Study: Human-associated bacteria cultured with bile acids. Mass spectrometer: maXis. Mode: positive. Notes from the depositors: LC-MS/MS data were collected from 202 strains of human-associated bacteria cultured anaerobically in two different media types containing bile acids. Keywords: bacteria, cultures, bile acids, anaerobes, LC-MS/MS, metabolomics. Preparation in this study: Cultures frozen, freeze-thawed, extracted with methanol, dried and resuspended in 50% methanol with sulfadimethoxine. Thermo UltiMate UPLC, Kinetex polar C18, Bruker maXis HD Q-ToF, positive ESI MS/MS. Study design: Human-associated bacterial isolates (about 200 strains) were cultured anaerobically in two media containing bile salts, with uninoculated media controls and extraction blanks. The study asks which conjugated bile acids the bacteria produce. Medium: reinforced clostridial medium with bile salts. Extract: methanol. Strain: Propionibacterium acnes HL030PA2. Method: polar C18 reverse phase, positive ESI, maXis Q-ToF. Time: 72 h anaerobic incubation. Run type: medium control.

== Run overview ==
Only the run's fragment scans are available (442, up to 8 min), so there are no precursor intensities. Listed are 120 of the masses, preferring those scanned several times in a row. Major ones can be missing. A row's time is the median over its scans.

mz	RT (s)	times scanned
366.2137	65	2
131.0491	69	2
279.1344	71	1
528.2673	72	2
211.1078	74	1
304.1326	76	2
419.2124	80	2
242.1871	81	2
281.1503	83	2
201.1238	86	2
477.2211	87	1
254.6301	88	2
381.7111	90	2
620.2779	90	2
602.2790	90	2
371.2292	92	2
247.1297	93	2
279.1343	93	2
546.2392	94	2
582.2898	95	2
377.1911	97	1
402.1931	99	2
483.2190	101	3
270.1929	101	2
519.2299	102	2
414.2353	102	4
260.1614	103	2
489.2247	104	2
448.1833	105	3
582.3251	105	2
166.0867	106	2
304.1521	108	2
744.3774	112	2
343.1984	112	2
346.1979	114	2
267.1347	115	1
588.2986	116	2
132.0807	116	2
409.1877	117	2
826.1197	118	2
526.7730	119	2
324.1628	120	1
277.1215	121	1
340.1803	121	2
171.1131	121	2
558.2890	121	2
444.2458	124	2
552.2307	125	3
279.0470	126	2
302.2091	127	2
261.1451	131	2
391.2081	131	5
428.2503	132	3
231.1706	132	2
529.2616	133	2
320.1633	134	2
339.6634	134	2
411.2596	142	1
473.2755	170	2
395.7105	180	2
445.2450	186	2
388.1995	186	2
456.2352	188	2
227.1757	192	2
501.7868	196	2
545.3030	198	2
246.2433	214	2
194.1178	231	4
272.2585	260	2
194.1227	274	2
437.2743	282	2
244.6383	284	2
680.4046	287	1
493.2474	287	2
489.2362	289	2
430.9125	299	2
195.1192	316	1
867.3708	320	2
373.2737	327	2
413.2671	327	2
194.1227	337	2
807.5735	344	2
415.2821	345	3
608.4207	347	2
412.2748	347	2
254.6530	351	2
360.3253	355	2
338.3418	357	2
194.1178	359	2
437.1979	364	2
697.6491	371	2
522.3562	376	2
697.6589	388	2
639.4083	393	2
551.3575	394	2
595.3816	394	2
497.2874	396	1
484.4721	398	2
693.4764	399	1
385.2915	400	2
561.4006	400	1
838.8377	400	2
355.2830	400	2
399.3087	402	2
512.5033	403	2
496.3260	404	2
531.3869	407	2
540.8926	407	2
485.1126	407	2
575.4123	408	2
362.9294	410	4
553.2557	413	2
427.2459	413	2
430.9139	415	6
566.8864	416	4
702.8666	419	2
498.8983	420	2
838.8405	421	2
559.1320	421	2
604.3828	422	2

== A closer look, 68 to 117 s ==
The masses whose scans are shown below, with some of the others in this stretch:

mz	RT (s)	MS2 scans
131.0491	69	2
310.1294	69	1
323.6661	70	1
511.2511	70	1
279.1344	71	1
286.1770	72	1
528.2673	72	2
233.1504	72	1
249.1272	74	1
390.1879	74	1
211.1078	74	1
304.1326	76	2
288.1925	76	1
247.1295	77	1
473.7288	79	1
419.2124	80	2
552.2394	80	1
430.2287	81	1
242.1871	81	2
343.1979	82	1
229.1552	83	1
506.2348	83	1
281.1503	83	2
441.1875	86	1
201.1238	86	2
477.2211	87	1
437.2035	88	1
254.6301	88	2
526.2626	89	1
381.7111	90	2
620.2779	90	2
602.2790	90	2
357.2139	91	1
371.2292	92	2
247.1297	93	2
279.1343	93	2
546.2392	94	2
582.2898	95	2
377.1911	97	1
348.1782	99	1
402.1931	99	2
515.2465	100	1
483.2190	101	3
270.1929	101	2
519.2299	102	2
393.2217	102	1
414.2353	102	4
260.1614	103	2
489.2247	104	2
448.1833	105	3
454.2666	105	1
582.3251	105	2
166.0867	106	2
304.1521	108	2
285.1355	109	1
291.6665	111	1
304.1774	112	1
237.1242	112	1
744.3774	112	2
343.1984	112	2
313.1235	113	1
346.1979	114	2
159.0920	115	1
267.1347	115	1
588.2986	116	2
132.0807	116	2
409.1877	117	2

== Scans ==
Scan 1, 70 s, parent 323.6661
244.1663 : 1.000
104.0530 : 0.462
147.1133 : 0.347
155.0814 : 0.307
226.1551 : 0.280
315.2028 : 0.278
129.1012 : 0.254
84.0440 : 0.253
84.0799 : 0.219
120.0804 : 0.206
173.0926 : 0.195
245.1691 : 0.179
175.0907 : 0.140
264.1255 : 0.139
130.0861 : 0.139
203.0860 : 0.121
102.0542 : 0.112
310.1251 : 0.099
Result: Fragments with one fitting formula: 120.0804 C8H10N+, 102.0542 C4H8NO2+, 84.0799 C5H10N+, 84.0440 C4H6NO+. Commonly read as 120.0804 (phenylalanine immonium), 84.0799 (lysine or pipecolate immonium), 84.0440 (glutamate or glutamine fragment), though other structures fit. Formula: undetermined. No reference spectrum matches.

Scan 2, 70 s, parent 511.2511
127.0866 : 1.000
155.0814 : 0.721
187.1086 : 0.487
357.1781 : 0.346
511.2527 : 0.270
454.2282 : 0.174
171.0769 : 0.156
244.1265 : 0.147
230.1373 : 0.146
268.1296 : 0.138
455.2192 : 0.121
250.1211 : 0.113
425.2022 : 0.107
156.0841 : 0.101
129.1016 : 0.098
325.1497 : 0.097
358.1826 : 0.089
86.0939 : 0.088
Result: Tentatively CC(NC(=O)C1CCCN1C(=O)CNC(=O)C1CC(O)CN1C(=O)C1CCCN1C(=O)CN)C(=O)O or a related isomer (C22H34N6O8, [M+H]+).
Assigned peaks:
  127.0866 = C6H11N2O+
  129.1016 = C6H13N2O+
  155.0814 = C7H11N2O2+
  171.0769 = C7H11N2O3+
  187.1086 = C8H15N2O3+
  244.1265 = C8H16N6O3+•
  268.1296 = C12H18N3O4+
  325.1497 = C14H21N4O5+
  425.2022 = C19H29N4O7+
  454.2282 = C20H32N5O7+
  511.2527 = C22H35N6O8+ precursor

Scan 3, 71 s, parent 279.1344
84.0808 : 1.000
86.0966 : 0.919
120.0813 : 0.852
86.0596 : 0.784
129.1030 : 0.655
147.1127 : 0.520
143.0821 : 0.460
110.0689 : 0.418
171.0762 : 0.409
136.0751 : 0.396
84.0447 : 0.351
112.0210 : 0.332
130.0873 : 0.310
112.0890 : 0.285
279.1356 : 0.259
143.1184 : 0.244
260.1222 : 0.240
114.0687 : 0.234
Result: Tentative composition C14H19N2O4+. This scan alone may not settle the call.
Assigned peaks:
  84.0447 = C4H6NO+
  84.0808 = C5H10N+
  86.0596 = C4H8NO+
  86.0966 = C5H12N+
  120.0813 = C8H10N+
  129.1030 = C6H13N2O+
  136.0751 = C8H10NO+
  143.0821 = C6H11N2O2+
  143.1184 = C7H15N2O+
  147.1127 = C6H15N2O2+
  171.0762 = C7H11N2O3+
  279.1356 = C14H19N2O4+ precursor
Chance of each structure for C14H18N2O4 [M+H]+:
  NC(Cc1ccccc1)C(=O)N1CC(O)CC1C(=O)O (0.25)
  none of these (0.75)

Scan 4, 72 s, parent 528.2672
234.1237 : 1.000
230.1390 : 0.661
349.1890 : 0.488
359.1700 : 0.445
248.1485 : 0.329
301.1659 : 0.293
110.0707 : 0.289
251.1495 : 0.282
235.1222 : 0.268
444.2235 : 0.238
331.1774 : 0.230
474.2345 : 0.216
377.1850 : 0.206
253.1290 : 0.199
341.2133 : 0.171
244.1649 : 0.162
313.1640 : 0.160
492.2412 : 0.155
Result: Ion C23H38N5O9+, likely [M+H]+ of C23H37N5O9; structure open.
Assigned peaks:
  110.0707 = C5H8N3+
  234.1237 = C12H16N3O2+
  235.1222 = C16H15N2+
  244.1649 = C11H22N3O3+
  248.1485 = C11H22NO5+
  313.1640 = C16H25O6+
  359.1700 = C17H27O8+
  474.2345 = C23H32N5O6+
Chance of each structure for C23H37N5O9 [M+H]+:
  CC(C)CC(NCC(=O)C(O)C(O)C(O)CO)C(=O)NC(Cc1cnc[nH]1)C(=O)N1CCCC1C(=O)O (in silico) (0.17)
  CCC(C)C(NCC(=O)C(O)C(O)C(O)CO)C(=O)NC(Cc1cnc[nH]1)C(=O)N1CCCC1C(=O)O (in silico) (0.03)
  none of these (0.80)

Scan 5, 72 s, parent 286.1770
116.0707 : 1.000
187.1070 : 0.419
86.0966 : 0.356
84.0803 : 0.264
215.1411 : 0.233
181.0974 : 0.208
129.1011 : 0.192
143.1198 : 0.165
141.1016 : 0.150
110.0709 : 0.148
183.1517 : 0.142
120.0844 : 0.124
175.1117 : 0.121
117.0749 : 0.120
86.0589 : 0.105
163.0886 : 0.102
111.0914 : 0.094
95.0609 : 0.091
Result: Ion C13H24N3O4+, likely [M+H]+ of C13H23N3O4; structure open.
Assigned peaks:
  84.0803 = C5H10N+
  86.0966 = C5H12N+
  95.0609 = C5H7N2+
  110.0709 = C5H8N3+
  111.0914 = C6H11N2+
  116.0707 = C5H10NO2+
  141.1016 = C7H13N2O+
  175.1117 = C12H15O+
  181.0974 = C9H13N2O2+
  187.1070 = C8H15N2O3+
  215.1411 = C13H17N3+•
Chance of each structure for C13H23N3O4 [M+H]+:
  CC(C)CC(N)C(=O)NCC(=O)N1CCCC1C(=O)O (0.22)
  Val-Ala-Pro, CC(NC(=O)C(N)C(C)C)C(=O)N1CCCC1C(=O)O (0.08)
  Gly-Leu-Pro, CC(C)CC(NC(=O)CN)C(=O)N1CCCC1C(=O)O (0.06)
  Ile-Gly-Pro, CCC(C)C(N)C(=O)NCC(=O)N1CCCC1C(=O)O (0.06)
  Gly-Ile-Pro, CCC(C)C(NC(=O)CN)C(=O)N1CCCC1C(=O)O (0.04)
  none of these (0.54)

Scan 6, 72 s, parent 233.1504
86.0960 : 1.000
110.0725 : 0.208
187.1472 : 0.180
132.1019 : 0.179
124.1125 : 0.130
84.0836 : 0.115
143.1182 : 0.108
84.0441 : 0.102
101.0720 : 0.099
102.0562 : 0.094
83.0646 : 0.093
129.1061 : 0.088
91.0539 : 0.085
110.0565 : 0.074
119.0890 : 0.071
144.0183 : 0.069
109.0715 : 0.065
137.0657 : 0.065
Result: Ion C10H21N2O4+, likely [M+H]+ of C10H20N2O4; structure open.
Assigned peaks:
  84.0441 = C4H6NO+
  86.0960 = C5H12N+
  91.0539 = C7H7+
  124.1125 = C8H14N+
  132.1019 = C6H14NO2+
  143.1182 = C7H15N2O+

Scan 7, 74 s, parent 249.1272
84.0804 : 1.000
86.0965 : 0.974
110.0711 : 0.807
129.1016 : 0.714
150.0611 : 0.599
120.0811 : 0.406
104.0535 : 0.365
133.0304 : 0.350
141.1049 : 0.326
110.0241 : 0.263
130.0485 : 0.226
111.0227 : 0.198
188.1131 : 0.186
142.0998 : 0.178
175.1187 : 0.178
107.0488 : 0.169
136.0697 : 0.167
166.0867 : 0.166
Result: Ion C10H21N2O3S+, likely [M+H]+ of C10H20N2O3S; structure open.
Assigned peaks:
  84.0804 = C5H10N+
  86.0965 = C5H12N+
  104.0535 = C4H10NS+
  107.0488 = C7H7O+
  110.0241 = C5H4NO2+
  120.0811 = C8H10N+
  129.1016 = C6H13N2O+
  166.0867 = C9H12NO2+

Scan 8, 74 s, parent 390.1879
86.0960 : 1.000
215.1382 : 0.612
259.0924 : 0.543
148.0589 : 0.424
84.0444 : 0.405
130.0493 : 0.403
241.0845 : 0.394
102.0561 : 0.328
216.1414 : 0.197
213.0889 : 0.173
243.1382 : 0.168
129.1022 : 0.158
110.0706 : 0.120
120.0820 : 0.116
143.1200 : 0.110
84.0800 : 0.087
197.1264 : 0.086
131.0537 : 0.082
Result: Tentatively Leu-Glu-Glu, CC(C)CC(N)C(=O)NC(CCC(=O)O)C(=O)NC(CCC(=O)O)C(=O)O or a related isomer (C16H27N3O8, [M+H]+). Class: Polypeptides.
Assigned peaks:
  84.0444 = C4H6NO+
  84.0800 = C5H10N+
  86.0960 = C5H12N+
  110.0706 = C5H8N3+
  129.1022 = C6H13N2O+
  130.0493 = C5H8NO3+
  213.0889 = C12H11N3O+•
  215.1382 = C10H19N2O3+
  259.0924 = C10H15N2O6+
Chance of each structure for C16H27N3O8 [M+H]+:
  Leu-Glu-Glu, CC(C)CC(N)C(=O)NC(CCC(=O)O)C(=O)NC(CCC(=O)O)C(=O)O (0.40)
  Ile-Glu-Glu, CCC(C)C(N)C(=O)NC(CCC(=O)O)C(=O)NC(CCC(=O)O)C(=O)O (0.06)
  none of these (0.54)

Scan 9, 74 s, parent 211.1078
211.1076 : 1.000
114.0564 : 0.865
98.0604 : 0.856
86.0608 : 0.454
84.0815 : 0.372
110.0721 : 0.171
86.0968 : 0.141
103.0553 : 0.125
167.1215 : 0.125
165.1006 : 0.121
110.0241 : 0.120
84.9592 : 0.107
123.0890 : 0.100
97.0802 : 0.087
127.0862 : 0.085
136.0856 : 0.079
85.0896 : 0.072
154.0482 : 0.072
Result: Ion C10H15N2O3+, likely [M+H]+ of C10H14N2O3; structure open. This scan alone may not settle the call.
Assigned peaks:
  84.0815 = C5H10N+
  86.0608 = C4H8NO+
  86.0968 = C5H12N+
  98.0604 = C5H8NO+
  110.0241 = C5H4NO2+
  127.0862 = C6H11N2O+
  211.1076 = C10H15N2O3+ precursor
Chance of each structure for C10H14N2O3 [M+H]+:
  Cyclic-Pro-hyp, O=C1C2CC(O)CN2C(=O)C2CCCN12 (0.18)
  none of these (0.82)

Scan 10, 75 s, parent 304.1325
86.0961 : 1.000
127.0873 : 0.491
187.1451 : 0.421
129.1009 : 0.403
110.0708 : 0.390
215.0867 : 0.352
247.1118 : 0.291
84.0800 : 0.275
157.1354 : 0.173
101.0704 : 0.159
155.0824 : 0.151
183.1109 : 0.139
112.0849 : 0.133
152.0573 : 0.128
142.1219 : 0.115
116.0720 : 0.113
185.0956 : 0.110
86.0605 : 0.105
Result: Ion C12H22N3O4S+, likely [M+H]+ of C12H21N3O4S; structure open. This scan alone may not settle the call.
Assigned peaks:
  84.0800 = C5H10N+
  86.0605 = C4H8NO+
  86.0961 = C5H12N+
  101.0704 = C4H9N2O+
  110.0708 = C5H8N3+
  127.0873 = C6H11N2O+
  142.1219 = C8H16NO+
  152.0573 = C7H8N2O2+•
  185.0956 = C11H11N3+•
  187.1451 = C9H19N2O2+
  247.1118 = C10H19N2O3S+
Chance of each structure for C12H21N3O4S [M+H]+:
  Gly-Pro-Met, CSCCC(NC(=O)C1CCCN1C(=O)CN)C(=O)O (0.12)
  none of these (0.88)

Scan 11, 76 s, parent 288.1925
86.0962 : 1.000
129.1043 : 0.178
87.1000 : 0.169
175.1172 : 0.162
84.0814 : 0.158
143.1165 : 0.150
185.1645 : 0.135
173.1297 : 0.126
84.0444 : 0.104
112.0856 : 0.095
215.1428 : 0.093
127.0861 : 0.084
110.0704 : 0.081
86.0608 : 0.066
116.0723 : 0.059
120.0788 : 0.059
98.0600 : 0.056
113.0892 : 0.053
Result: Ion C13H26N3O4+, likely [M+H]+ of C13H25N3O4; structure open. Class: Carboxylic acids and derivatives.
Assigned peaks:
  84.0444 = C4H6NO+
  84.0814 = C5H10N+
  86.0608 = C4H8NO+
  86.0962 = C5H12N+
  98.0600 = C5H8NO+
  110.0704 = C5H8N3+
  127.0861 = C6H11N2O+
  185.1645 = C10H21N2O+
Chance of each structure for C13H25N3O4 [M+H]+:
  Gly-Ile-Val, CCC(C)C(NC(=O)CN)C(=O)NC(C(=O)O)C(C)C (0.08)
  Gly-Val-Ile, CCC(C)C(NC(=O)C(NC(=O)CN)C(C)C)C(=O)O (0.08)
  Leu-Gly-Val, CC(C)CC(N)C(=O)NCC(=O)NC(C(=O)O)C(C)C (0.06)
  Gly-Leu-Val, CC(C)CC(NC(=O)CN)C(=O)NC(C(=O)O)C(C)C (0.04)
  Ile-Gly-Val, CCC(C)C(N)C(=O)NCC(=O)NC(C(=O)O)C(C)C (0.03)
  none of these (0.71)

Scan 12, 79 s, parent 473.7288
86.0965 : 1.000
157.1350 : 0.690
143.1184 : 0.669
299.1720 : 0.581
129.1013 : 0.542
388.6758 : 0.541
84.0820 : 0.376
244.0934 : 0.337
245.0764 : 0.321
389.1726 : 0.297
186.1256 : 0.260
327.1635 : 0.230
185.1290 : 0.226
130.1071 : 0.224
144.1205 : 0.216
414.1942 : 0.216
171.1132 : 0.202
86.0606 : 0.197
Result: Fragments with one fitting formula: 143.1184 C7H15N2O+, 86.0965 C5H12N+, 86.0606 C4H8NO+. Commonly read as 86.0965 (leucine or isoleucine immonium), though other structures fit. Formula: undetermined. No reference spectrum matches.

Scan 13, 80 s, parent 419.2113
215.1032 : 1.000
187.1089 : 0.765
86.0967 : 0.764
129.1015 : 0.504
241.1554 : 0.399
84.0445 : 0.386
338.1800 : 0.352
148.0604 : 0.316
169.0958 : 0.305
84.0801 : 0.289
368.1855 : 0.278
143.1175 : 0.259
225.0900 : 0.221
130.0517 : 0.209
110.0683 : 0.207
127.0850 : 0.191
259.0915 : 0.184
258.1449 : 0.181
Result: Fragments with one fitting formula: 86.0967 C5H12N+, 84.0801 C5H10N+, 84.0445 C4H6NO+. Commonly read as 86.0967 (leucine or isoleucine immonium), 84.0801 (lysine or pipecolate immonium), 84.0445 (glutamate or glutamine fragment), though other structures fit. Formula: undetermined. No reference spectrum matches.

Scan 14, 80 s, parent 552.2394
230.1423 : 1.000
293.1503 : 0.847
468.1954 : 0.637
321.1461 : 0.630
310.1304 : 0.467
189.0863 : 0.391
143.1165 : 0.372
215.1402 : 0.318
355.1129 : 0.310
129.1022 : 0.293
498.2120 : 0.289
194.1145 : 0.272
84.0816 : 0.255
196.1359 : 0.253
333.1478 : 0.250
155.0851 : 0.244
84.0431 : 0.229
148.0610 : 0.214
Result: Ion C22H38N3O13+, likely [M+H]+ of C22H37N3O13; structure open. This scan alone may not settle the call.
Assigned peaks:
  84.0816 = C5H10N+
  129.1022 = C6H13N2O+
  148.0610 = C5H10NO4+
  155.0851 = C12H11+
  189.0863 = C7H13N2O4+
  215.1402 = C13H17N3+•
  230.1423 = C14H18N2O+•
  293.1503 = C15H21N2O4+
  468.1954 = C21H30N3O9+

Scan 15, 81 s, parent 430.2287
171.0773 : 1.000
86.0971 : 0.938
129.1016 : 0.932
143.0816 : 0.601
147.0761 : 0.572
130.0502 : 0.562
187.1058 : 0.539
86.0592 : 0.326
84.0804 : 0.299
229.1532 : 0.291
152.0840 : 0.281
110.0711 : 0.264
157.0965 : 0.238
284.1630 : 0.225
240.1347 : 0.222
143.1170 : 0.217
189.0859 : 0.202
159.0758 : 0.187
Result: Ion C18H32N5O7+, likely [M+H]+ of C18H31N5O7; structure open.
Assigned peaks:
  84.0804 = C5H10N+
  86.0592 = C4H8NO+
  86.0971 = C5H12N+
  110.0711 = C5H8N3+
  129.1016 = C6H13N2O+
  130.0502 = C5H8NO3+
  143.0816 = C6H11N2O2+
  143.1170 = C7H15N2O+
  147.0761 = C5H11N2O3+
  152.0840 = C9H12O2+•
  157.0965 = C7H13N2O2+
  159.0758 = C6H11N2O3+
  189.0859 = C7H13N2O4+
  240.1347 = C11H18N3O3+

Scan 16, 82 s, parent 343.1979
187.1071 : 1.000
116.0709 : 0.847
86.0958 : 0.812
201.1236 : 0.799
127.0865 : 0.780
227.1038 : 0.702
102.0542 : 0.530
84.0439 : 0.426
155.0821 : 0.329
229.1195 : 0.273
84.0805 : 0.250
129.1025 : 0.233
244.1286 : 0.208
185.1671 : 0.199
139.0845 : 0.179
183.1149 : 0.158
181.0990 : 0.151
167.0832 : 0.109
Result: Ion C15H27N4O5+, likely [M+H]+ of C15H26N4O5; structure open.
Assigned peaks:
  84.0439 = C4H6NO+
  84.0805 = C5H10N+
  86.0958 = C5H12N+
  102.0542 = C4H8NO2+
  116.0709 = C5H10NO2+
  127.0865 = C6H11N2O+
  129.1025 = C6H13N2O+
  155.0821 = C7H11N2O2+
  187.1071 = C8H15N2O3+
  201.1236 = C9H17N2O3+
  227.1038 = C13H13N3O+•
  229.1195 = C13H15N3O+•
  244.1286 = C10H18N3O4+

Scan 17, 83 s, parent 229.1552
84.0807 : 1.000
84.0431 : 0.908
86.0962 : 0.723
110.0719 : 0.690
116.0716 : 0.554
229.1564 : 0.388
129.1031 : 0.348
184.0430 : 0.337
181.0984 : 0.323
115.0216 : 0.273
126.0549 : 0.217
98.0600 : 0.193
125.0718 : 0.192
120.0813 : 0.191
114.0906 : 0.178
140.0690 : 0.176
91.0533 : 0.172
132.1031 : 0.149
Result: Tentative composition C11H21N2O3+.
Assigned peaks:
  84.0807 = C5H10N+
  86.0962 = C5H12N+
  91.0533 = C7H7+
  98.0600 = C5H8NO+
  114.0906 = C6H12NO+
  120.0813 = C8H10N+
  125.0718 = C6H9N2O+
  126.0549 = C6H8NO2+
  129.1031 = C6H13N2O+
  229.1564 = C11H21N2O3+ precursor

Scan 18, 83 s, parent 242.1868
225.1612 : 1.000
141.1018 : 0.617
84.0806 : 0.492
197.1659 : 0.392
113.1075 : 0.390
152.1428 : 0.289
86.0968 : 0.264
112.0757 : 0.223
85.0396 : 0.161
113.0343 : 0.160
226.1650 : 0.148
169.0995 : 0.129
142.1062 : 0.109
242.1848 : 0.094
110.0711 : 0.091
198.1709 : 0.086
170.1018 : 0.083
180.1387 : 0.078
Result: Ion C12H24N3O2+, likely [M+H]+ of C12H23N3O2; structure open.
Assigned peaks:
  84.0806 = C5H10N+
  85.0396 = C3H5N2O+
  86.0968 = C5H12N+
  110.0711 = C5H8N3+
  112.0757 = C6H10NO+
  113.0343 = C4H5N2O2+
  113.1075 = C6H13N2+
  141.1018 = C7H13N2O+
  152.1428 = C10H18N+
  180.1387 = C11H18NO+
  242.1848 = C12H24N3O2+ precursor
Chance of each structure for C12H23N3O2 [M+H]+:
  3-(4-aminobutyl)-6-(2-methylpropyl)piperazine-2,5-dione, CC(C)CC1NC(=O)C(CCCCN)NC1=O (0.40)
  3-(4-aminobutyl)-6-[(2S)-butan-2-yl]piperazine-2,5-dione, CCC(C)C1NC(=O)C(CCCCN)NC1=O (in silico) (0.10)
  none of these (0.50)

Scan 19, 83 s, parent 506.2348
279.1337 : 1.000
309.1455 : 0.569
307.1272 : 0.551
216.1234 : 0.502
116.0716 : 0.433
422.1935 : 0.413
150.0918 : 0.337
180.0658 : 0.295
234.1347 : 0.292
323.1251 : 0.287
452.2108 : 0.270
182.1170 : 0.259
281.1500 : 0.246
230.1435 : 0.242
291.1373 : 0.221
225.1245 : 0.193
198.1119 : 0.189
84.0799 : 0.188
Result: Tentative composition C21H36N3O11+. This scan alone may not settle the call.
Assigned peaks:
  84.0799 = C5H10N+
  150.0918 = C9H12NO+
  180.0658 = C9H10NO3+
  182.1170 = C10H16NO2+
  198.1119 = C10H16NO3+
  216.1234 = C10H18NO4+
  225.1245 = C11H17N2O3+
  234.1347 = C10H20NO5+
  279.1337 = C14H19N2O4+
  281.1500 = C14H21N2O4+
  309.1455 = C15H21N2O5+
  422.1935 = C20H28N3O7+
  452.2108 = C19H34NO11+

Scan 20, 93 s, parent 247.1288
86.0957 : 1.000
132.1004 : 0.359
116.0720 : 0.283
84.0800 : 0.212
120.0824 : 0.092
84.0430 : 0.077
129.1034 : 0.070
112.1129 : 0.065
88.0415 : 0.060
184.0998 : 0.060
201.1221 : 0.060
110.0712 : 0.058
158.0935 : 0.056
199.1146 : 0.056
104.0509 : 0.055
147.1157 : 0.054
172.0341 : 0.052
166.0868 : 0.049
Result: Composition C10H19N2O5+; not identified further. Class: Carboxylic acids and derivatives. Possibly formed in the source.
Assigned peaks:
  84.0800 = C5H10N+
  86.0957 = C5H12N+
  112.1129 = C7H14N+
  166.0868 = C9H12NO2+
  201.1221 = C9H17N2O3+

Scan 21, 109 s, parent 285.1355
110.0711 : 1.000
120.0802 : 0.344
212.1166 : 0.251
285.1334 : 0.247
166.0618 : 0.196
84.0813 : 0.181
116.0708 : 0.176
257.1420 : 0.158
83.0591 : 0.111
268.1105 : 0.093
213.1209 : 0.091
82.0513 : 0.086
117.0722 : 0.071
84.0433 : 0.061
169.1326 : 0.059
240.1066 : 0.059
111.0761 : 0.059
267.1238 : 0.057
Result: Tentatively CYCLO(-HIS-PHE), O=C1NC(Cc2cnc[nH]2)C(=O)NC1Cc1ccccc1 or a related isomer (C15H16N4O2, [M+H]+). Class: Carboxylic acids and derivatives.
Assigned peaks:
  84.0813 = C5H10N+
  110.0711 = C5H8N3+
  116.0708 = C5H10NO2+
  120.0802 = C8H10N+
  166.0618 = C7H8N3O2+
  267.1238 = C15H15N4O+
  285.1334 = C15H17N4O2+ precursor

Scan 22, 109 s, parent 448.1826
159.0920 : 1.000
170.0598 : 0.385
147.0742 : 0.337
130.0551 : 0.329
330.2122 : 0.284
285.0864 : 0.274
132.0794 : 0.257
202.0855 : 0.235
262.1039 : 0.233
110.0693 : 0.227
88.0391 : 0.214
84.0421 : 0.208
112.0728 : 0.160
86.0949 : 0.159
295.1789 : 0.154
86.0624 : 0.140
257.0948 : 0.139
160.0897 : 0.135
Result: Tentative composition C20H26N5O7+.
Assigned peaks:
  88.0391 = C3H6NO2+
  159.0920 = C10H11N2+
  170.0598 = C11H8NO+
  202.0855 = C12H12NO2+
  262.1039 = C9H16N3O6+
  285.0864 = C15H13N2O4+
Chance of each structure for C20H25N5O7 [M+H]+:
  NC(=O)CCC(NC(=O)C(CC(=O)O)NC(=O)C(N)Cc1c[nH]c2ccccc12)C(=O)O (0.21)
  NC(=O)CC(NC(=O)C(CCC(=O)O)NC(=O)C(N)Cc1c[nH]c2ccccc12)C(=O)O (0.07)
  NC(=O)CCC(NC(=O)C(Cc1c[nH]c2ccccc12)NC(=O)C(N)CC(=O)O)C(=O)O (0.05)
  none of these (0.67)

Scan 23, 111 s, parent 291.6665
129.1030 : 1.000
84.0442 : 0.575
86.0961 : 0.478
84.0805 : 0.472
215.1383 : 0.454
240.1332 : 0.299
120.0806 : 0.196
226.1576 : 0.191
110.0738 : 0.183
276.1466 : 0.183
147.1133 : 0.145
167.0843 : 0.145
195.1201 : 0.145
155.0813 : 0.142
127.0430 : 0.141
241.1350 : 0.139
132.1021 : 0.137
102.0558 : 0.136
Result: Fragments with one fitting formula: 86.0961 C5H12N+, 84.0805 C5H10N+, 84.0442 C4H6NO+. Commonly read as 86.0961 (leucine or isoleucine immonium), 84.0805 (lysine or pipecolate immonium), 84.0442 (glutamate or glutamine fragment), though other structures fit. Formula: undetermined. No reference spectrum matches.

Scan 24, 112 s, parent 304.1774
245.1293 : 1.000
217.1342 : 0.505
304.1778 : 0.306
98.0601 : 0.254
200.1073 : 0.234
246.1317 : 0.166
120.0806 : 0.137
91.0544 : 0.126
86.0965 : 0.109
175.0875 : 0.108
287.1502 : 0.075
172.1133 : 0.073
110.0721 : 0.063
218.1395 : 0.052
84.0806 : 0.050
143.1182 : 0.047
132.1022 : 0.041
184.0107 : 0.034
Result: Likely N=C(N)NCCCC1NC(=O)C(Cc2ccccc2)NC1=O or a close isomer (C15H21N5O2, [M+H]+). Class: Carboxylic acids and derivatives.
Assigned peaks:
  84.0806 = C5H10N+
  86.0965 = C5H12N+
  91.0544 = C7H7+
  98.0601 = C5H8NO+
  120.0806 = C8H10N+
  132.1022 = C6H14NO2+
  143.1182 = C7H15N2O+
  200.1073 = C13H14NO+
  217.1342 = C13H17N2O+
  245.1293 = C14H17N2O2+
  287.1502 = C15H19N4O2+
  304.1778 = C15H22N5O2+ precursor

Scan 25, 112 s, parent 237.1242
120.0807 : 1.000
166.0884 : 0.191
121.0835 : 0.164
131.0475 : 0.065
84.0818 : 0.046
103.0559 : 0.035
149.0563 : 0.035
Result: Ion C12H17N2O3+, likely [M+H]+ of C12H16N2O3; structure open. Class: Carboxylic acids and derivatives. This scan alone may not settle the call.
Assigned peaks:
  120.0807 = C8H10N+
Chance of each structure for C12H16N2O3 [M+H]+:
  Ala-phe, CC(N)C(=O)NC(Cc1ccccc1)C(=O)O (0.15)
  none of these (0.85)

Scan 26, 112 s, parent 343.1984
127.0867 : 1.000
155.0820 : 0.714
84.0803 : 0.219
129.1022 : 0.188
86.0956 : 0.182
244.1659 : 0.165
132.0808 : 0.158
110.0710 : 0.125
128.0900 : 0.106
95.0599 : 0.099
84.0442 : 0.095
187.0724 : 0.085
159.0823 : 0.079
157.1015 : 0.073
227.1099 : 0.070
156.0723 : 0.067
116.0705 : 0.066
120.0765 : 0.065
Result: Tentative composition C15H27N4O5+. This scan alone may not settle the call.
Assigned peaks:
  84.0442 = C4H6NO+
  84.0803 = C5H10N+
  86.0956 = C5H12N+
  95.0599 = C5H7N2+
  110.0710 = C5H8N3+
  116.0705 = C5H10NO2+
  120.0765 = C3H10N3O2+
  127.0867 = C6H11N2O+
  129.1022 = C6H13N2O+
  132.0808 = C9H10N+
  155.0820 = C7H11N2O2+
  157.1015 = C12H13+
  244.1659 = C11H22N3O3+

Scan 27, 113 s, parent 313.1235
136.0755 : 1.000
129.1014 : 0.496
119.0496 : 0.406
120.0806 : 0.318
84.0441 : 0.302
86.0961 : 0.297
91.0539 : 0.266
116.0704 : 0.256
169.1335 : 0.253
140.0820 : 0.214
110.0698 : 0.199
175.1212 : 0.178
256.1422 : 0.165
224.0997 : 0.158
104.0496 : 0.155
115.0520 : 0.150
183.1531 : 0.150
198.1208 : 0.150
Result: Fragments with one fitting formula: 116.0704 C5H10NO2+, 104.0496 C7H6N+, 91.0539 C7H7+, 86.0961 C5H12N+, 84.0441 C4H6NO+. Commonly read as 91.0539 (benzyl or tropylium), 86.0961 (leucine or isoleucine immonium), 84.0441 (glutamate or glutamine fragment), though other structures fit. Candidate ion formulas, none certain: C10H21N2O9+ 0.12. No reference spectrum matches.

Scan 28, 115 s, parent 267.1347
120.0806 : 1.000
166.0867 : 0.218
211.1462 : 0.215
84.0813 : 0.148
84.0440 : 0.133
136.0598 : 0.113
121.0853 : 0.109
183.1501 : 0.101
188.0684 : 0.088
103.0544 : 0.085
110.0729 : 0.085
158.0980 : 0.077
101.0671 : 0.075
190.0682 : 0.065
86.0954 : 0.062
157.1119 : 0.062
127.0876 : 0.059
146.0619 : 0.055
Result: Tentatively H-Thr-Phe-OH, CC(O)C(N)C(=O)NC(Cc1ccccc1)C(=O)O or a related isomer (C13H18N2O4, [M+H]+). Class: Carboxylic acids and derivatives. This scan alone may not settle the call.
Assigned peaks:
  84.0440 = C4H6NO+
  84.0813 = C5H10N+
  86.0954 = C5H12N+
  103.0544 = C8H7+
  120.0806 = C8H10N+
  136.0598 = C4H10NO4+
  166.0867 = C9H12NO2+
  183.1501 = C10H19N2O+
Chance of each structure for C13H18N2O4 [M+H]+:
  H-Thr-Phe-OH, CC(O)C(N)C(=O)NC(Cc1ccccc1)C(=O)O (0.12)
  none of these (0.88)

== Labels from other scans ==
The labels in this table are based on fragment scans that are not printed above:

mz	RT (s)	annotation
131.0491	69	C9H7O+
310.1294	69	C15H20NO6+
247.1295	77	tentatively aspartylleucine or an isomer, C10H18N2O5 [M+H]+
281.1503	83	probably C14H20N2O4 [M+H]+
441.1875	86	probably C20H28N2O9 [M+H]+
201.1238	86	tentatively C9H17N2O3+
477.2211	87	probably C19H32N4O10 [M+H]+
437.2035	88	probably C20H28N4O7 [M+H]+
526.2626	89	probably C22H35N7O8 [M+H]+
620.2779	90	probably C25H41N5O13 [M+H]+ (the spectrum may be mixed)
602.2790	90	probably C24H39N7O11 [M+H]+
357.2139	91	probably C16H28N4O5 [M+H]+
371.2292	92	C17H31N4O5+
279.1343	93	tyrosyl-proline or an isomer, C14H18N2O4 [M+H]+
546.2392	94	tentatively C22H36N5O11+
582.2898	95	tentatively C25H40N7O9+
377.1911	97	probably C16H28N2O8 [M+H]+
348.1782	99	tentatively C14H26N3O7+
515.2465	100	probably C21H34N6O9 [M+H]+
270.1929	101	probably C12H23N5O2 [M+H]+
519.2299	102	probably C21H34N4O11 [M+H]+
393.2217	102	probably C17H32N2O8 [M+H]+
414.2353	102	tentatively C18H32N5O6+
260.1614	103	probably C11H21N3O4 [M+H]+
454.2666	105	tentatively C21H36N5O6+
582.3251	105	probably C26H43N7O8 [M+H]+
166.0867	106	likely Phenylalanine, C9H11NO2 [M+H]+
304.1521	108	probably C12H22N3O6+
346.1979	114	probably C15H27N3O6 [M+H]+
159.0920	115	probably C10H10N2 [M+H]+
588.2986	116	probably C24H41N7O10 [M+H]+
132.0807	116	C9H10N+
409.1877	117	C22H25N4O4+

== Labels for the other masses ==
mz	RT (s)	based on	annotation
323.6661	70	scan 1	unlabelled
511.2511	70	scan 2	tentatively CC(NC(=O)C1CCCN1C(=O)CNC(=O)C1CC(O)CN1C(=O)C1CCCN1C(=O)CN)C(=O)O or an isomer, C22H34N6O8 [M+H]+
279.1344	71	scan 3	tentatively C14H19N2O4+
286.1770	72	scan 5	probably C13H23N3O4 [M+H]+
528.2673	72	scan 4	probably C23H37N5O9 [M+H]+
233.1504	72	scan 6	probably C10H20N2O4 [M+H]+
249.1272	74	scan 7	probably C10H20N2O3S [M+H]+
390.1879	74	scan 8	tentatively Leu-Glu-Glu or an isomer, C16H27N3O8 [M+H]+
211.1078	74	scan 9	probably C10H14N2O3 [M+H]+
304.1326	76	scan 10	probably C12H21N3O4S [M+H]+
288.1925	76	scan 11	probably C13H25N3O4 [M+H]+
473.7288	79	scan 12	unlabelled
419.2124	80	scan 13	unlabelled
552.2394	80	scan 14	probably C22H37N3O13 [M+H]+
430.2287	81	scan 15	probably C18H31N5O7 [M+H]+
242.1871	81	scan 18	probably C12H23N3O2 [M+H]+
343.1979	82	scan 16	probably C15H26N4O5 [M+H]+
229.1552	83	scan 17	tentatively C11H21N2O3+
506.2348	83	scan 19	tentatively C21H36N3O11+
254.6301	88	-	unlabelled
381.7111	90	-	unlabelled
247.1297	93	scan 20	C10H19N2O5+
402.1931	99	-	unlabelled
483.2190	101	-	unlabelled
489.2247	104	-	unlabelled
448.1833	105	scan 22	tentatively C20H26N5O7+
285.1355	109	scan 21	tentatively CYCLO(-HIS-PHE) or an isomer, C15H16N4O2 [M+H]+
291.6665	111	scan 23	unlabelled
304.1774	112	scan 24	likely N=C(N)NCCCC1NC(=O)C(Cc2ccccc2)NC1=O or an isomer, C15H21N5O2 [M+H]+
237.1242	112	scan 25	probably C12H16N2O3 [M+H]+
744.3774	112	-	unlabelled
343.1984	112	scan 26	tentatively C15H27N4O5+
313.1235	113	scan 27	unlabelled
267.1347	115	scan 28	tentatively H-Thr-Phe-OH or an isomer, C13H18N2O4 [M+H]+